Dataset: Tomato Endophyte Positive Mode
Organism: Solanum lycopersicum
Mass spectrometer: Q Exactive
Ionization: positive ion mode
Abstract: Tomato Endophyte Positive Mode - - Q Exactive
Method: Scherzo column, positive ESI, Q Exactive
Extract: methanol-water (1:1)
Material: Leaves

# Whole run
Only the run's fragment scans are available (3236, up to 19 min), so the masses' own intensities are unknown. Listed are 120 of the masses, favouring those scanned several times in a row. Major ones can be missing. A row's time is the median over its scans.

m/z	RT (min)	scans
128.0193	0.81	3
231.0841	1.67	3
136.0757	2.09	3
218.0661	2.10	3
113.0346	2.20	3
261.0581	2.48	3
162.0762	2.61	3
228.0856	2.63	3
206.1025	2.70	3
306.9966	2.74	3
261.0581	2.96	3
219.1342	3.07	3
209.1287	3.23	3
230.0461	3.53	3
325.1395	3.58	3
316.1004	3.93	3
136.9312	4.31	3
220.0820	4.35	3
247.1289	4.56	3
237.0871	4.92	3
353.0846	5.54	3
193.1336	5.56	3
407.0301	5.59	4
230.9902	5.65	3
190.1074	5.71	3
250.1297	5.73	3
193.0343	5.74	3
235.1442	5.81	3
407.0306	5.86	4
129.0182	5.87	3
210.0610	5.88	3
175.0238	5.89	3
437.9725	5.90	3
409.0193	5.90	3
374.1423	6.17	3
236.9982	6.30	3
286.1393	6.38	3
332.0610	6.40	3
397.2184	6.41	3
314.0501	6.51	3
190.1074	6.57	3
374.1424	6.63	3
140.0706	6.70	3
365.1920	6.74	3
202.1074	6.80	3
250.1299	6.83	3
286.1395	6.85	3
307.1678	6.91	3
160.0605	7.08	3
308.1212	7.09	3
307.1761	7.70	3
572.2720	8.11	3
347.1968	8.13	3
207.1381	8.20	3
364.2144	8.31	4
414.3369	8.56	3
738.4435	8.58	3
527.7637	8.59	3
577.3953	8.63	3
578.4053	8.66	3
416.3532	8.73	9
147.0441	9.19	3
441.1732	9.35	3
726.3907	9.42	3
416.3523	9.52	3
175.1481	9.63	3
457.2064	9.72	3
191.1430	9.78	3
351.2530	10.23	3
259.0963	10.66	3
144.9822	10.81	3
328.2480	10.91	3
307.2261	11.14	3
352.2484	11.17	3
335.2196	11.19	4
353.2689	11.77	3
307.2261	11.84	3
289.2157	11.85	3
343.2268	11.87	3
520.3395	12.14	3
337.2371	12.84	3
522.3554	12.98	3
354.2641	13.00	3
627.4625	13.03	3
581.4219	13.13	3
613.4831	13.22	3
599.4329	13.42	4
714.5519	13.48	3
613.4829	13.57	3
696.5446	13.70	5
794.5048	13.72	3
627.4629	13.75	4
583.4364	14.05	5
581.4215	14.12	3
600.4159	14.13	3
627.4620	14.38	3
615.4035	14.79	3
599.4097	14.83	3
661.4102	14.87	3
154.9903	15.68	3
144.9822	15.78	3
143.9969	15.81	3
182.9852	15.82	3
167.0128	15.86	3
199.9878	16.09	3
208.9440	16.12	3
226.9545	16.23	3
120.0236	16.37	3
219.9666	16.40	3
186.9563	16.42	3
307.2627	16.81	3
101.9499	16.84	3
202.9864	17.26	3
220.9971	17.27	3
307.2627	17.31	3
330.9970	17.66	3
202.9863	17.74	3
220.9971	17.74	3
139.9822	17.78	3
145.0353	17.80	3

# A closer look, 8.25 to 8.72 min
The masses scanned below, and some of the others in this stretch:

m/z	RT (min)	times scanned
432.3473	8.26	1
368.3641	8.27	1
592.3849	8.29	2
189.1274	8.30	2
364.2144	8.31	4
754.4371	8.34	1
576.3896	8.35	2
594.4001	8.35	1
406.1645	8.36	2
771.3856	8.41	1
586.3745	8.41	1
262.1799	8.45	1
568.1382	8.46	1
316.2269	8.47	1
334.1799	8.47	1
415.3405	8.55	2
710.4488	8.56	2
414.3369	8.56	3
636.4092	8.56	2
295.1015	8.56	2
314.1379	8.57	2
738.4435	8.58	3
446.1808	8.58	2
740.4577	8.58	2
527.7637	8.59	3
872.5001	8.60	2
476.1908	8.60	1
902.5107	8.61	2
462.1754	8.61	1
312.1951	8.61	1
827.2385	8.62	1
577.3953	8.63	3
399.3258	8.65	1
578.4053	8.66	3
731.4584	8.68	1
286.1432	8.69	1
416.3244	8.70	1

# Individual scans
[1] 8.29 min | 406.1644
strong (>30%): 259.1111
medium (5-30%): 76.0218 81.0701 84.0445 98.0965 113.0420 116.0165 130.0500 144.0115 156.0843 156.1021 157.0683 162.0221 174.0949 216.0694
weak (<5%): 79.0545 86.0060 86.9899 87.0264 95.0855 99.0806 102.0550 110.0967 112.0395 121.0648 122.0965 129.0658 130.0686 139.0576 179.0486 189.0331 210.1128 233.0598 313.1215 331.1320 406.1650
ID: Likely formula C16H27N3O7S ([M+H]+, ion C16H28N3O7S+). Estimated probability 0.92. Likely class: Carboxylic acids and derivatives.
Peak formulas, by exact mass: m/z 406.1650 C16H28N3O7S+ (precursor) | m/z 331.1320 C14H23N2O5S+ (loss of C2H5NO2) | m/z 259.1111 C11H19N2O3S+ | m/z 216.0694 C9H14NO3S+ | m/z 174.0949 C8H16NOS+ | m/z 162.0221 C5H8NO3S+ | m/z 157.0683 C8H13OS+ | m/z 156.1021 C8H14NO2+ | m/z 156.0843 C8H14NS+ | m/z 144.0115 C5H6NO2S+ | m/z 130.0500 C5H8NO3+ | m/z 116.0165 C4H6NOS+ | m/z 113.0420 C6H9S+ | m/z 102.0550 C4H8NO2+ | m/z 98.0965 C6H12N+ | m/z 87.0264 C4H7S+ | m/z 84.0445 C4H6NO+ | m/z 81.0701 C6H9+ | m/z 76.0218 C2H6NS+
Possible structures for C16H27N3O7S [M+H]+ (probability): CCCC(CC=O)SCC(NC(=O)CCC(N)C(=O)O)C(=O)NCC(=O)O (37%) | none of these (63%)

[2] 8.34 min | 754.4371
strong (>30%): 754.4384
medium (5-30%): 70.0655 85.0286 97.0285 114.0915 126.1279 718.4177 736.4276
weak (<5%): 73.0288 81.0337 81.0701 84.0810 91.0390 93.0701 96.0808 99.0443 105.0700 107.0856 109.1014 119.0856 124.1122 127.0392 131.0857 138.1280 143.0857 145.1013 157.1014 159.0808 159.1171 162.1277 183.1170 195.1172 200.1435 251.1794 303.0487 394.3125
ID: Likely formula C39H63NO13 ([M+H]+, ion C39H64NO13+). Estimated probability 0.99.
Peak formulas, by exact mass: m/z 754.4384 C39H64NO13+ (precursor) | m/z 736.4276 C39H62NO12+ (loss of H2O) | m/z 718.4177 C39H60NO11+ (loss of 2 H2O) | m/z 394.3125 C27H40NO+ | m/z 303.0487 C15H11O7+ | m/z 251.1794 C19H23+ | m/z 200.1435 C14H18N+ | m/z 195.1172 C15H15+ | m/z 183.1170 C14H15+ | m/z 162.1277 C11H16N+ | m/z 159.1171 C12H15+ | m/z 159.0808 C11H11O+ | m/z 157.1014 C12H13+ | m/z 145.1013 C11H13+ | m/z 143.0857 C11H11+ | m/z 138.1280 C9H16N+ | m/z 131.0857 C10H11+ | m/z 127.0392 C6H7O3+ | m/z 126.1279 C8H16N+ | m/z 124.1122 C8H14N+ | m/z 119.0856 C9H11+ | m/z 114.0915 C6H12NO+ | m/z 109.1014 C8H13+ | m/z 107.0856 C8H11+ | m/z 105.0700 C8H9+ | m/z 99.0443 C5H7O2+ | m/z 97.0285 C5H5O2+ | m/z 96.0808 C6H10N+ | m/z 93.0701 C7H9+ | m/z 91.0390 C3H7O3+ | m/z 85.0286 C4H5O2+ | m/z 84.0810 C5H10N+ | m/z 81.0701 C6H9+ | m/z 81.0337 C5H5O+ | m/z 73.0288 C3H5O2+ | m/z 70.0655 C4H8N+
Possible structures for C39H63NO13 [M+H]+ (probability): CC1CCC2(NC1)OC1CC3C4CC=C5CC(OC6OC(CO)C(OC7OC(CO)C(O)C(O)C7O)C(O)C6O)CCC5(C)C4CC(O)C3(C)C1C2C (in silico) (15%) | none of these (85%)

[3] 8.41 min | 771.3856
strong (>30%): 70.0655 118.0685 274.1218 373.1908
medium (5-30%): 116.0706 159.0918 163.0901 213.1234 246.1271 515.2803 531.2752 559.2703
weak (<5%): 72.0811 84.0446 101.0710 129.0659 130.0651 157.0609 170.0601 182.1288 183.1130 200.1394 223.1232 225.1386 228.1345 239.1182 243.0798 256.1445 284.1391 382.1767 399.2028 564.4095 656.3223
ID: Likely formula C37H54N8O8S ([M+H]+, ion C37H55N8O8S+). Estimated probability 0.75.
Peak formulas, by exact mass: m/z 163.0901 C6H15N2OS+ | m/z 159.0918 C10H11N2+ | m/z 129.0659 C5H9N2O2+ | m/z 118.0685 C5H12NS+ | m/z 116.0706 C5H10NO2+ | m/z 101.0710 C4H9N2O+ | m/z 84.0446 C4H6NO+ | m/z 70.0655 C4H8N+
Possible structures for C37H54N8O8S [M+H]+ (probability): CNC(CCSC)C(=O)NC(CCC(N)=O)C(=O)NC(C(=O)NC(Cc1c[nH]c2ccccc12)C(=O)N1CCCC1C(=O)N1CCCC1C(=O)O)C(C)C (in silico) (11%) | none of these (89%)

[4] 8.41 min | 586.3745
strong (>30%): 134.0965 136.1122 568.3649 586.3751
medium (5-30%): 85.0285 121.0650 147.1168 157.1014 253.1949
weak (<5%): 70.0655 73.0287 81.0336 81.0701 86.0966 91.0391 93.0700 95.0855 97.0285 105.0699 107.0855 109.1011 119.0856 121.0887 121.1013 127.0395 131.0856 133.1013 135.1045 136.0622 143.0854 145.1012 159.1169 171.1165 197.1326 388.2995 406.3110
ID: Composition C34H52NO7+; not identified further. Estimated probability 0.93. Likely class: Steroids and steroid derivatives.
Peak formulas, by exact mass: m/z 586.3751 C34H52NO7+ (precursor) | m/z 568.3649 C34H50NO6+ (loss of H2O) | m/z 388.2995 C28H38N+ | m/z 253.1949 C19H25+ | m/z 159.1169 C12H15+ | m/z 157.1014 C12H13+ | m/z 147.1168 C11H15+ | m/z 145.1012 C11H13+ | m/z 136.1122 C9H14N+ | m/z 134.0965 C9H12N+ | m/z 133.1013 C10H13+ | m/z 131.0856 C10H11+ | m/z 127.0395 C6H7O3+ | m/z 121.1013 C9H13+ | m/z 121.0650 C8H9O+ | m/z 119.0856 C9H11+ | m/z 109.1011 C8H13+ | m/z 107.0855 C8H11+ | m/z 105.0699 C8H9+ | m/z 97.0285 C5H5O2+ | m/z 93.0700 C7H9+ | m/z 91.0391 C3H7O3+ | m/z 85.0285 C4H5O2+ | m/z 81.0701 C6H9+ | m/z 73.0287 C3H5O2+ | m/z 70.0655 C4H8N+

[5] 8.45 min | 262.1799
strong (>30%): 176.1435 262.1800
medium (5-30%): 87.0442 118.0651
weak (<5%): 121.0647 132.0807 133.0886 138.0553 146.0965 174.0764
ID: Composition C16H24NO2+; not identified further. Estimated probability 0.99.
Peak formulas, by exact mass: m/z 262.1800 C16H24NO2+ (precursor) | m/z 176.1435 C12H18N+ (loss of C4H6O2) | m/z 118.0651 C8H8N+ | m/z 87.0442 C4H7O2+

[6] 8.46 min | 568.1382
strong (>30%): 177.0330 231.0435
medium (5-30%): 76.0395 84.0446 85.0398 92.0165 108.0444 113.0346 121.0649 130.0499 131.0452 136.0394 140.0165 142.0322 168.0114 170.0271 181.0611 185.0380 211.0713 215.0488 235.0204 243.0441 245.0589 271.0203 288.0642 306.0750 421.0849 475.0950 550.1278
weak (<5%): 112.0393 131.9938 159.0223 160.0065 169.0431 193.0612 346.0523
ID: Tentative composition C19H30N5O11S2+. Another ion of the same compound would help confirm this. Estimated probability 0.78.
Peak formulas, by exact mass: m/z 550.1278 C19H28N5O10S2+ (loss of H2O) | m/z 475.0950 C17H23N4O8S2+ (loss of C2H7NO3) | m/z 288.0642 C10H14N3O5S+ | m/z 211.0713 C9H11N2O4+ | m/z 181.0611 C8H9N2O3+ | m/z 170.0271 C7H8NO2S+ | m/z 169.0431 C7H9N2OS+ | m/z 168.0114 C7H6NO2S+ | m/z 160.0065 C5H6NO3S+ | m/z 142.0322 C6H8NOS+ | m/z 140.0165 C6H6NOS+ | m/z 136.0394 C7H6NO2+ | m/z 131.0452 C4H7N2O3+ | m/z 130.0499 C5H8NO3+ | m/z 121.0649 C8H9O+ | m/z 113.0346 C4H5N2O2+ | m/z 112.0393 C5H6NO2+ | m/z 108.0444 C6H6NO+ | m/z 92.0165 C2H6NOS+ | m/z 85.0398 C3H5N2O+ | m/z 84.0446 C4H6NO+ | m/z 76.0395 C2H6NO2+

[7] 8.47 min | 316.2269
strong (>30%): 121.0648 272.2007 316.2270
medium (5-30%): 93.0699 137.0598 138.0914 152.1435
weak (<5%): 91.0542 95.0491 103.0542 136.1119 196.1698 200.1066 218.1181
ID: Composition C20H30NO2+; not identified further. Estimated probability 0.98.
Peak formulas, by exact mass: m/z 316.2270 C20H30NO2+ (precursor) | m/z 272.2007 C18H26NO+ (loss of C2H4O) | m/z 152.1435 C10H18N+ | m/z 138.0914 C8H12NO+ | m/z 137.0598 C8H9O2+ | m/z 121.0648 C8H9O+ | m/z 93.0699 C7H9+

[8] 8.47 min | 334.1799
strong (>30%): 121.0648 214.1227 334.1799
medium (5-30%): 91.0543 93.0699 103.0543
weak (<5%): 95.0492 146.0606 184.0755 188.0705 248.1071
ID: Composition C22H24NO2+; not identified further. Estimated probability 0.99.
Peak formulas, by exact mass: m/z 334.1799 C22H24NO2+ (precursor) | m/z 214.1227 C14H16NO+ | m/z 121.0648 C8H9O+ | m/z 103.0543 C8H7+ | m/z 93.0699 C7H9+ | m/z 91.0543 C7H7+

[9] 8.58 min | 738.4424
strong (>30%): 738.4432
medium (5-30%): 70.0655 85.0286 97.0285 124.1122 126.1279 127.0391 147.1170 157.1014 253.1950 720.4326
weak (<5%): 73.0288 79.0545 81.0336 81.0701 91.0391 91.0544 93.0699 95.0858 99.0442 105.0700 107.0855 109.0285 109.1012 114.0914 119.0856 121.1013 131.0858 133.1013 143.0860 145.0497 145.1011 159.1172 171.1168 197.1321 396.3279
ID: Likely formula C39H63NO12 ([M+H]+, ion C39H64NO12+). Estimated probability 0.99. Likely class: Steroids and steroid derivatives.
Peak formulas, by exact mass: m/z 738.4432 C39H64NO12+ (precursor) | m/z 720.4326 C39H62NO11+ (loss of H2O) | m/z 396.3279 C27H42NO+ | m/z 253.1950 C19H25+ | m/z 197.1321 C15H17+ | m/z 171.1168 C13H15+ | m/z 159.1172 C12H15+ | m/z 157.1014 C12H13+ | m/z 147.1170 C11H15+ | m/z 145.1011 C11H13+ | m/z 145.0497 C6H9O4+ | m/z 143.0860 C11H11+ | m/z 133.1013 C10H13+ | m/z 131.0858 C10H11+ | m/z 127.0391 C6H7O3+ | m/z 126.1279 C8H16N+ | m/z 124.1122 C8H14N+ | m/z 121.1013 C9H13+ | m/z 119.0856 C9H11+ | m/z 114.0914 C6H12NO+ | m/z 109.1012 C8H13+ | m/z 109.0285 C6H5O2+ | m/z 107.0855 C8H11+ | m/z 105.0700 C8H9+ | m/z 99.0442 C5H7O2+ | m/z 97.0285 C5H5O2+ | m/z 95.0858 C7H11+ | m/z 93.0699 C7H9+ | m/z 91.0544 C7H7+ | m/z 91.0391 C3H7O3+ | m/z 85.0286 C4H5O2+ | m/z 81.0701 C6H9+ | m/z 81.0336 C5H5O+ | m/z 79.0545 C6H7+ | m/z 73.0288 C3H5O2+ | m/z 70.0655 C4H8N+
Possible structures for C39H63NO12 [M+H]+ (probability): CC1CCC2(NC1)OC1CC3C4CC=C5CC(OC6OC(CO)C(O)C(OC7OC(CO)C(O)C(O)C7O)C6O)CCC5(C)C4CCC3(C)C1C2C (7%) | CC1CCC2(NC1)OC1CC3C4CC=C5CC(OC6OC(CO)C(OC7OC(CO)C(O)C(O)C7O)C(O)C6O)CCC5(C)C4CCC3(C)C1C2C (in silico) (5%) | none of these (88%)

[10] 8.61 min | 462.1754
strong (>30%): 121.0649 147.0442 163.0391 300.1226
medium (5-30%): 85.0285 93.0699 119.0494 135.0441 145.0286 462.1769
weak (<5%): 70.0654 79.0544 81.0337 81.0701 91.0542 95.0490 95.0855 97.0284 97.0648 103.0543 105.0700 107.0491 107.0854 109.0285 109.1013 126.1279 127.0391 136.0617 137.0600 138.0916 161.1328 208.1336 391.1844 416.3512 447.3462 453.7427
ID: Likely formula C23H27NO9 ([M+H]+, ion C23H28NO9+). Estimated probability 0.96.
Peak formulas, by exact mass: m/z 462.1769 C23H28NO9+ (precursor) | m/z 300.1226 C17H18NO4+ | m/z 163.0391 C9H7O3+ | m/z 147.0442 C9H7O2+ | m/z 145.0286 C9H5O2+ | m/z 137.0600 C8H9O2+ | m/z 135.0441 C8H7O2+ | m/z 121.0649 C8H9O+ | m/z 119.0494 C8H7O+ | m/z 97.0284 C5H5O2+ | m/z 93.0699 C7H9+ | m/z 91.0542 C7H7+ | m/z 85.0285 C4H5O2+
Possible structures for C23H27NO9 [M+H]+ (probability): O=C(C=Cc1ccc(O)c(O)c1)NCCc1ccc(OC2OC(CO)C(O)C(O)C2O)cc1 (in silico) (9%) | O=C(C=Cc1ccc(O)c(OC2OC(CO)C(O)C(O)C2O)c1)NCCc1ccc(O)cc1 (in silico) (8%) | none of these (83%)

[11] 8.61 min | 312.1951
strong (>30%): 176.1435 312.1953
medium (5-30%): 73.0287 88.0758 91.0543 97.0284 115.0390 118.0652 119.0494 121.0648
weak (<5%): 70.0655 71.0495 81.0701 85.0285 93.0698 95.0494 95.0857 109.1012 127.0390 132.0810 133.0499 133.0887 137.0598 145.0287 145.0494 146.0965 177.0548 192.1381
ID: Composition C20H26NO2+; not identified further. Estimated probability 0.99.
Peak formulas, by exact mass: m/z 312.1953 C20H26NO2+ (precursor) | m/z 176.1435 C12H18N+ | m/z 121.0648 C8H9O+ | m/z 119.0494 C8H7O+ | m/z 118.0652 C8H8N+ | m/z 97.0284 C5H5O2+ | m/z 91.0543 C7H7+ | m/z 88.0758 C4H10NO+ | m/z 73.0287 C3H5O2+

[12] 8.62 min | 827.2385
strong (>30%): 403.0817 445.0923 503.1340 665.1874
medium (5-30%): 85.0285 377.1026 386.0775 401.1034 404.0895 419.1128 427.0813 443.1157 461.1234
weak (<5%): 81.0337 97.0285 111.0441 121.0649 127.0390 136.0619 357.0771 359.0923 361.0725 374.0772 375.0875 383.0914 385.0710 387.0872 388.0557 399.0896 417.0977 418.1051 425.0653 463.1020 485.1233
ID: Likely formula C40H42O19 ([M+H]+, ion C40H43O19+). Estimated probability 0.86.
Peak formulas, by exact mass: m/z 665.1874 C34H33O14+ | m/z 503.1340 C28H23O9+ | m/z 485.1233 C28H21O8+ | m/z 461.1234 C26H21O8+ | m/z 445.0923 C25H17O8+ | m/z 427.0813 C25H15O7+ | m/z 419.1128 C24H19O7+ | m/z 404.0895 C23H16O7+• | m/z 403.0817 C23H15O7+ | m/z 401.1034 C24H17O6+ | m/z 385.0710 C23H13O6+ | m/z 383.0914 C24H15O5+ | m/z 377.1026 C22H17O6+ | m/z 97.0285 C5H5O2+ | m/z 85.0285 C4H5O2+

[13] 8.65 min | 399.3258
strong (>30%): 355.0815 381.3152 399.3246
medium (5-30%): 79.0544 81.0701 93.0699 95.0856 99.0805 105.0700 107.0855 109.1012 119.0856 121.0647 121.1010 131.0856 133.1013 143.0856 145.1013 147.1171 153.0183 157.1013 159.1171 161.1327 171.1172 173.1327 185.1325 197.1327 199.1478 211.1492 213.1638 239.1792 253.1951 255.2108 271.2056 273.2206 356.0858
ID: Composition C27H43O2+; not identified further. Estimated probability 0.97.
Peak formulas, by exact mass: m/z 399.3246 C27H43O2+ (precursor) | m/z 381.3152 C27H41O+ (loss of H2O) | m/z 273.2206 C19H29O+ | m/z 271.2056 C19H27O+ | m/z 255.2108 C19H27+ | m/z 253.1951 C19H25+ | m/z 239.1792 C18H23+ | m/z 213.1638 C16H21+ | m/z 211.1492 C16H19+ | m/z 199.1478 C15H19+ | m/z 197.1327 C15H17+ | m/z 185.1325 C14H17+ | m/z 173.1327 C13H17+ | m/z 171.1172 C13H15+ | m/z 161.1327 C12H17+ | m/z 159.1171 C12H15+ | m/z 157.1013 C12H13+ | m/z 147.1171 C11H15+ | m/z 145.1013 C11H13+ | m/z 143.0856 C11H11+ | m/z 133.1013 C10H13+ | m/z 131.0856 C10H11+ | m/z 121.1010 C9H13+ | m/z 121.0647 C8H9O+ | m/z 119.0856 C9H11+ | m/z 109.1012 C8H13+ | m/z 107.0855 C8H11+ | m/z 105.0700 C8H9+ | m/z 99.0805 C6H11O+ | m/z 95.0856 C7H11+ | m/z 93.0699 C7H9+ | m/z 81.0701 C6H9+ | m/z 79.0544 C6H7+
Possible structures (probability): CC1=C(CCC(C)C)OC2CC3C4CC=C5CC(O)CCC5(C)C4CCC3(C)C12 as [M+H]+ (9%) | CC(C(=O)CCC(C)C)=C1CCC2C3CC=C4CC(O)CCC4(C)C3CCC12C as [M+H]+ (8%) | CC(CO)CCC(O)C(C)C1C(O)CC2C3CC=C4CC(O)CCC4(C)C3CCC21C as [M+H-2H2O]+ (6%) | CC(=O)CCCC=C(C)C1CCC2C3CC=C4CC(O)CCC4(C)C3CCC12C as [M+H]+ (4%) | none of these (73%)

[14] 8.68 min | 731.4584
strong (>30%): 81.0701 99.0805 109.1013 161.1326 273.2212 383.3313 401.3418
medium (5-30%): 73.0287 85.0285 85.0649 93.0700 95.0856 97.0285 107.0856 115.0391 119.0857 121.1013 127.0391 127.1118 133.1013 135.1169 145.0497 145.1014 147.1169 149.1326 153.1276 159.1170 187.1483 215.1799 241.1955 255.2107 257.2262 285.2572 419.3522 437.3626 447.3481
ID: Likely formula C38H66O13 ([M+H]+, ion C38H67O13+). Estimated probability 0.98. Likely class: Steroids and steroid derivatives.
Peak formulas, by exact mass: m/z 447.3481 C28H47O4+ | m/z 437.3626 C27H49O4+ | m/z 419.3522 C27H47O3+ | m/z 401.3418 C27H45O2+ | m/z 383.3313 C27H43O+ | m/z 285.2572 C21H33+ | m/z 273.2212 C19H29O+ | m/z 257.2262 C19H29+ | m/z 255.2107 C19H27+ | m/z 241.1955 C18H25+ | m/z 215.1799 C16H23+ | m/z 187.1483 C14H19+ | m/z 161.1326 C12H17+ | m/z 159.1170 C12H15+ | m/z 153.1276 C10H17O+ | m/z 149.1326 C11H17+ | m/z 147.1169 C11H15+ | m/z 145.1014 C11H13+ | m/z 145.0497 C6H9O4+ | m/z 135.1169 C10H15+ | m/z 133.1013 C10H13+ | m/z 127.1118 C8H15O+ | m/z 127.0391 C6H7O3+ | m/z 121.1013 C9H13+ | m/z 119.0857 C9H11+ | m/z 115.0391 C5H7O3+ | m/z 109.1013 C8H13+ | m/z 107.0856 C8H11+ | m/z 99.0805 C6H11O+ | m/z 97.0285 C5H5O2+ | m/z 95.0856 C7H11+ | m/z 93.0700 C7H9+ | m/z 85.0649 C5H9O+ | m/z 85.0285 C4H5O2+ | m/z 81.0701 C6H9+ | m/z 73.0287 C3H5O2+

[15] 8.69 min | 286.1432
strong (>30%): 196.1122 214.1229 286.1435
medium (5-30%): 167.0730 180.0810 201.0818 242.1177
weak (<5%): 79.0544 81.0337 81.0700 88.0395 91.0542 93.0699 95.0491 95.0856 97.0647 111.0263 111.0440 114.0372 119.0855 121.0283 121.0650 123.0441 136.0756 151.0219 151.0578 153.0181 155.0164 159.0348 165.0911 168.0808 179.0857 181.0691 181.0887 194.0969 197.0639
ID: Likely formula C17H19NO3 ([M+H]+, ion C17H20NO3+). Estimated probability 0.96.
Peak formulas, by exact mass: m/z 286.1435 C17H20NO3+ (precursor) | m/z 242.1177 C15H16NO2+ (loss of C2H4O) | m/z 214.1229 C14H16NO+ (loss of C3H4O2) | m/z 196.1122 C14H14N+ (loss of C3H6O3) | m/z 194.0969 C14H12N+ (loss of C3H8O3) | m/z 180.0810 C13H10N+ | m/z 168.0808 C12H10N+ | m/z 167.0730 C12H9N+• | m/z 165.0911 C10H13O2+ | m/z 121.0650 C8H9O+ | m/z 119.0855 C9H11+ | m/z 111.0440 C6H7O2+ | m/z 97.0647 C6H9O+ | m/z 88.0395 C3H6NO2+ | m/z 79.0544 C6H7+

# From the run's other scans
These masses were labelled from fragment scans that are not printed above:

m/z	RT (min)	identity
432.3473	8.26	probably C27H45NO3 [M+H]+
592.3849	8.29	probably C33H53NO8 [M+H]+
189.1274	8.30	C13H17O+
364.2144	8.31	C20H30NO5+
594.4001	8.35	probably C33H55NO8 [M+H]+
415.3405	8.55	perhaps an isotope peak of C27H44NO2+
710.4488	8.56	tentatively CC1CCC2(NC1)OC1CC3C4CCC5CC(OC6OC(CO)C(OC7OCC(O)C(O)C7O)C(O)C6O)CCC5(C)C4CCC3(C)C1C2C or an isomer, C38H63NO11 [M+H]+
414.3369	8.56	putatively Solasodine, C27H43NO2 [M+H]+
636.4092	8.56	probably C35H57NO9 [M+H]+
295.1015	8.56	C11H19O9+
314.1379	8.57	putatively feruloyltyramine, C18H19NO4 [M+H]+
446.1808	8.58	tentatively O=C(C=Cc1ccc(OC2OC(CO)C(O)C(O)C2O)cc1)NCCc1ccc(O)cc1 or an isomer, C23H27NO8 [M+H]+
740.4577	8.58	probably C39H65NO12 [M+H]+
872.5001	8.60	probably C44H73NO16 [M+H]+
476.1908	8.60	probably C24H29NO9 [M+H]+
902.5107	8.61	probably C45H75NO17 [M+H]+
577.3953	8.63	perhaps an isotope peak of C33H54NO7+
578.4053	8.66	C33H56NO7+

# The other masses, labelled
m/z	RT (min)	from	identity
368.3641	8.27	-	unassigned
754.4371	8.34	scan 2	probably C39H63NO13 [M+H]+
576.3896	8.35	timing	probably [M+H-H2O]+ of the molecule that gives 594.4001 (C33H55NO8)
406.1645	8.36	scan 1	probably C16H27N3O7S [M+H]+
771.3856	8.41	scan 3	probably C37H54N8O8S [M+H]+
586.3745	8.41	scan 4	C34H52NO7+
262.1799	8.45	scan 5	C16H24NO2+
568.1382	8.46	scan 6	tentatively C19H30N5O11S2+
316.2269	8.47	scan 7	C20H30NO2+
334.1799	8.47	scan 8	C22H24NO2+
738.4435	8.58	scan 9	probably C39H63NO12 [M+H]+
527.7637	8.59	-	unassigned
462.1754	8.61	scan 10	probably C23H27NO9 [M+H]+
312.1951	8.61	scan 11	C20H26NO2+
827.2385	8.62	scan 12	probably C40H42O19 [M+H]+
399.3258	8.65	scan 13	C27H43O2+
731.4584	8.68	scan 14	probably C38H66O13 [M+H]+
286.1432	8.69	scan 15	probably C17H19NO3 [M+H]+
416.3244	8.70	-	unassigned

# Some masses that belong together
- At 8.35 min, 2 masses probably come from one molecule, C33H55NO8: 594.4001 [M+H]+ and 576.3896 [M+H-H2O]+.